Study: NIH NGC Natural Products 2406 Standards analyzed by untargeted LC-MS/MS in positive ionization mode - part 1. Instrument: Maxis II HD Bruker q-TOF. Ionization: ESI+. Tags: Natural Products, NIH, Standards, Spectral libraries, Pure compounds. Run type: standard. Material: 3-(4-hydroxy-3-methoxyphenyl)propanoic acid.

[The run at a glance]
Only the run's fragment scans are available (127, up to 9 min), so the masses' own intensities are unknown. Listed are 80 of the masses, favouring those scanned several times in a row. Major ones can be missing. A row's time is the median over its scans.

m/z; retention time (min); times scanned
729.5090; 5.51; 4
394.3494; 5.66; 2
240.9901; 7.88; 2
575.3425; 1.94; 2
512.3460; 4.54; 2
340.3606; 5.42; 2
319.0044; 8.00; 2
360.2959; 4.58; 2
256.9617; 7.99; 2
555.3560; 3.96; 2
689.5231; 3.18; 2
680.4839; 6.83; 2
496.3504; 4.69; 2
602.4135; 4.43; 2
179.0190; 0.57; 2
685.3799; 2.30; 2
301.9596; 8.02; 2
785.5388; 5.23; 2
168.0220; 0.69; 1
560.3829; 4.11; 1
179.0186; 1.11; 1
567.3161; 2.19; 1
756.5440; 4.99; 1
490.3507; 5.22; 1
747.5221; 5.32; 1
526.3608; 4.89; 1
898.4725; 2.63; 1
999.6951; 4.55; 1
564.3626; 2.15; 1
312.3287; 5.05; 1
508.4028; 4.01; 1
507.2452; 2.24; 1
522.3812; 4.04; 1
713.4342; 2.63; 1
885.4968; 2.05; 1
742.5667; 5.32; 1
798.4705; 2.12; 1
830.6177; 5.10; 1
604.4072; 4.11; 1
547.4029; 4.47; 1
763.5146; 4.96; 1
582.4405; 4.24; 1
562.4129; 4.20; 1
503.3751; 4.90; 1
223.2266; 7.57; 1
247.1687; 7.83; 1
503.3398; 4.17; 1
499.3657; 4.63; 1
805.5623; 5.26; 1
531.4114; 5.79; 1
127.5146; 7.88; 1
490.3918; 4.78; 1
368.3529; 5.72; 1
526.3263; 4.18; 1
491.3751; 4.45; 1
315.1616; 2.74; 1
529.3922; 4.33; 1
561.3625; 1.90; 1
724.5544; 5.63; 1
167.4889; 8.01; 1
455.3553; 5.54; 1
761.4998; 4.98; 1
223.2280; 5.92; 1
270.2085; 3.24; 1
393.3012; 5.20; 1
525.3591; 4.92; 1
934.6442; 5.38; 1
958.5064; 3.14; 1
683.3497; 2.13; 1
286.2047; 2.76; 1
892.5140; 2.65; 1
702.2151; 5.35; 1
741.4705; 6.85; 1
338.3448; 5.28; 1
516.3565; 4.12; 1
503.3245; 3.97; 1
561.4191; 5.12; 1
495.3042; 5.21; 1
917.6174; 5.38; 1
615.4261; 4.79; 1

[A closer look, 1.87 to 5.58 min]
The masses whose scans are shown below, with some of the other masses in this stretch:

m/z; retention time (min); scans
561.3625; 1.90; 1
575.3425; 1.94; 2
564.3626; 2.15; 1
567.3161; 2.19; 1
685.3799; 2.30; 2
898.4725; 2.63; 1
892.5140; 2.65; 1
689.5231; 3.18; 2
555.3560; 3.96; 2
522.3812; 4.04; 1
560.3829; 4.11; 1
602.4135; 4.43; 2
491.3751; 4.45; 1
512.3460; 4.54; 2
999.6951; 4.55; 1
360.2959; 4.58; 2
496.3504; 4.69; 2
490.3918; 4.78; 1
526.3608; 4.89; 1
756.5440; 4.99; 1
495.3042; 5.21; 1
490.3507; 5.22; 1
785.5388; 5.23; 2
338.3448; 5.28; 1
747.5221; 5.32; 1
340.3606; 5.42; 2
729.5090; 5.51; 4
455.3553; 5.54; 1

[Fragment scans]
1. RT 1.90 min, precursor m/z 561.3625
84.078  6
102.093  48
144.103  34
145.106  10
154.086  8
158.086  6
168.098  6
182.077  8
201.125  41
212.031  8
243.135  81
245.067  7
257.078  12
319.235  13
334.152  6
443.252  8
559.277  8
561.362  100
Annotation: [M+H]+ of C25H48N6O8; best candidate, uncertain: deferoxamine, CC(=O)N(O)CCCCCNC(=O)CCC(=O)N(O)CCCCCNC(=O)CCC(=O)N(O)CCCCCN. Class: Fatty Acyls.
Possible structures for C25H48N6O8 [M+H]+ (probability): deferoxamine, CC(=O)N(O)CCCCCNC(=O)CCC(=O)N(O)CCCCCNC(=O)CCC(=O)N(O)CCCCCN: 0.56; CC(=O)N(O)CCCCCNC(=O)CCC(=O)N(O)CCCCCNCCCCCN(O)C(=O)CCC(N)=O: 0.03; not listed: 0.41
Peaks: 144.103 = C7H14NO2+; 154.086 = C8H12NO2+; 168.098 = C4H14N3O4+; 182.077 = C4H12N3O5+; 212.031 = C7H6N3O5+; 334.152 = C14H24NO8+; 443.252 = C20H35N4O7+; 561.362 = precursor

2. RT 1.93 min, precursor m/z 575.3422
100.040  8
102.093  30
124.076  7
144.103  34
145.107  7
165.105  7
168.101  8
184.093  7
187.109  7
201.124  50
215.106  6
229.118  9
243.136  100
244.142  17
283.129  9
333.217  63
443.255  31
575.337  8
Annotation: Likely formula C25H46N6O9 ([M+H]+, ion C25H47N6O9+).
Peaks: 100.040 = C4H6NO2+; 102.093 = C5H12NO+; 124.076 = C7H10NO+; 144.103 = C7H14NO2+; 168.101 = C9H14NO2+; 184.093 = C4H14N3O5+; 187.109 = C8H15N2O3+; 201.124 = C9H17N2O3+; 575.337 = precursor

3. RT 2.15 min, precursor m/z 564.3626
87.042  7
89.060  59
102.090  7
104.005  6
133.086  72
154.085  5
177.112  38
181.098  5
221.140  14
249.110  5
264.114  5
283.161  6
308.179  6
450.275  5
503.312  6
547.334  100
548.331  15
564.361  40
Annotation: C24H50O13, seen as [M+NH4]+; assigned to dodecaethylene glycol, OCCOCCOCCOCCOCCOCCOCCOCCOCCOCCOCCOCCO. Class: Organooxygen compounds.
Possible structures for C24H50O13 [M+NH4]+ (probability): dodecaethylene glycol, OCCOCCOCCOCCOCCOCCOCCOCCOCCOCCOCCOCCO: 0.93; not listed: 0.07
Peaks: 89.060 = C4H9O2+ from *CCOCCO; 133.086 = C6H13O3+ from *CCOCCOCCO; 154.085 = C8H12NO2+; 177.112 = C8H17O4+ from *CCOCCOCCOCCO; 221.140 = C10H21O5+ from *CCOCCOCCOCCOCCO; 249.110 = C14H17O4+; 450.275 = C21H40NO9+; 503.312 = C22H47O12+ from *OCCOCCOCCOCCOCCOCCOCCOCCOCCOCCOCCO; 547.334 = C24H51O13+ (NH3 lost); 548.331 = C23H50NO13+ (CH4 lost); 564.361 = precursor

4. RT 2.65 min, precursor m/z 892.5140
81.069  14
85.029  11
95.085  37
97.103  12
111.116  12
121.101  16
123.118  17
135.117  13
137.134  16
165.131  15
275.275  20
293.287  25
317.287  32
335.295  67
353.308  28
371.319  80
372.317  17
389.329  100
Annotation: Composition C40H78NO20+; not identified further. Class: Fatty Acyls.
Peaks: 81.069 = C6H9+; 85.029 = C4H5O2+; 95.085 = C7H11+; 97.103 = C7H13+; 111.116 = C8H15+; 121.101 = C9H13+; 123.118 = C9H15+; 135.117 = C10H15+; 137.134 = C10H17+; 275.275 = C20H35+; 293.287 = C20H37O+; 317.287 = C22H37O+; 335.295 = C22H39O2+

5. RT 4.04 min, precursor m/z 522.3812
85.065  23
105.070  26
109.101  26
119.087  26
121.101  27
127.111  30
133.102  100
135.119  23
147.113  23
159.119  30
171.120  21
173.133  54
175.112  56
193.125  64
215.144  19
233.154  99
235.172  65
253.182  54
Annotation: Ion formula probably C30H52NO6+.
Peaks: 85.065 = C5H9O+; 105.070 = C8H9+; 109.101 = C8H13+; 119.087 = C9H11+; 121.101 = C9H13+; 127.111 = C8H15O+; 133.102 = C10H13+; 173.133 = C13H17+; 175.112 = C12H15O+; 193.125 = C12H17O2+; 215.144 = C15H19O+; 233.154 = C15H21O2+

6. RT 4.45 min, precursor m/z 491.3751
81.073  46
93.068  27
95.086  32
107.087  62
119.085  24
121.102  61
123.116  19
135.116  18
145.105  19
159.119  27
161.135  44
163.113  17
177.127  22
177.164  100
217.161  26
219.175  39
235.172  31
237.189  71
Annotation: Ion formula probably C30H51O5+.
Peaks: 93.068 = C7H9+; 95.086 = C7H11+; 107.087 = C8H11+; 119.085 = C9H11+; 121.102 = C9H13+; 123.116 = C9H15+; 135.116 = C10H15+; 163.113 = C11H15O+; 177.127 = C12H17O+; 177.164 = C13H21+; 219.175 = C15H23O+; 235.172 = C15H23O2+

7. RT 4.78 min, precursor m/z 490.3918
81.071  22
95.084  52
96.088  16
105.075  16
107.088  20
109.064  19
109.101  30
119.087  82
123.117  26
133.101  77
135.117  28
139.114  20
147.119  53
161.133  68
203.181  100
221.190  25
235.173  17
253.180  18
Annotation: Ion formula probably C30H52NO4+.
Peaks: 81.071 = C6H9+; 95.084 = C7H11+; 109.064 = C7H9O+; 109.101 = C8H13+; 119.087 = C9H11+; 123.117 = C9H15+; 133.101 = C10H13+; 135.117 = C10H15+; 147.119 = C11H15+; 161.133 = C12H17+; 203.181 = C15H23+; 221.190 = C15H25O+; 253.180 = C15H25O3+

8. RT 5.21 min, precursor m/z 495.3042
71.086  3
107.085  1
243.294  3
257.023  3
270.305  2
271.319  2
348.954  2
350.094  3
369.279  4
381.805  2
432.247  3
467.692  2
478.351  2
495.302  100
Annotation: Ion formula probably C29H45NaO3P+. This ion alone may not settle the call.

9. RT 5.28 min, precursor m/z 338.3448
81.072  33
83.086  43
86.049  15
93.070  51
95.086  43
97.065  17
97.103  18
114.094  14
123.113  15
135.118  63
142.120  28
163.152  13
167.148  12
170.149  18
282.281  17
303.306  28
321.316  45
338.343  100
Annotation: Composition C22H44NO+; not identified further.
Peaks: 83.086 = C6H11+; 93.070 = C7H9+; 95.086 = C7H11+; 97.065 = C6H9O+; 135.118 = C10H15+; 282.281 = C18H36NO+ (C4H8 lost); 303.306 = C22H39+ (H2O + NH3 lost); 321.316 = C22H41O+ (NH3 lost); 338.343 = precursor

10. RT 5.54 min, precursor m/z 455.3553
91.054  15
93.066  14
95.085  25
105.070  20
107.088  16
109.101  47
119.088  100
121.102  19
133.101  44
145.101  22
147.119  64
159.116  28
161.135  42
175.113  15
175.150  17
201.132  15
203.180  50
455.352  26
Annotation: Ion formula probably C30H47O3+.
Peaks: 91.054 = C7H7+; 95.085 = C7H11+; 105.070 = C8H9+; 109.101 = C8H13+; 121.102 = C9H13+; 133.101 = C10H13+; 145.101 = C11H13+; 147.119 = C11H15+; 159.116 = C12H15+; 175.113 = C12H15O+; 175.150 = C13H19+; 203.180 = C15H23+; 455.352 = precursor

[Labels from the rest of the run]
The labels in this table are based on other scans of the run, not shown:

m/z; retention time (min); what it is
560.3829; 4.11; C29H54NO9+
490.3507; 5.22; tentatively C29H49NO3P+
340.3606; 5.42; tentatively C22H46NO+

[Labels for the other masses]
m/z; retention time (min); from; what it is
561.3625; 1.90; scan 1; tentatively deferoxamine, C25H48N6O8 [M+H]+
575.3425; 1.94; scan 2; probably C25H46N6O9 [M+H]+
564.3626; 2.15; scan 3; dodecaethylene glycol, C24H50O13 [M+NH4]+, usually a lab contaminant
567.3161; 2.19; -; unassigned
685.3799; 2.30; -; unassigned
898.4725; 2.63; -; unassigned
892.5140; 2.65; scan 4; C40H78NO20+
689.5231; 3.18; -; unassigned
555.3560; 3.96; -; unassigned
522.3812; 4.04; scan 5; tentatively C30H52NO6+
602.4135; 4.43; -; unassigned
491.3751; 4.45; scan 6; tentatively C30H51O5+
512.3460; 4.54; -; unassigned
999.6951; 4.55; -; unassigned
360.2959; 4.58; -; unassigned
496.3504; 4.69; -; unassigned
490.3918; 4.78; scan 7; tentatively C30H52NO4+
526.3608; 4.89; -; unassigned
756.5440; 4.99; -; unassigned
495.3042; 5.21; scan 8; tentatively C29H45NaO3P+
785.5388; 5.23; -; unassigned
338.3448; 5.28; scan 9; C22H44NO+
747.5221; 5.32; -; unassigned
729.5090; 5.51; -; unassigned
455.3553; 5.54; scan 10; tentatively C30H47O3+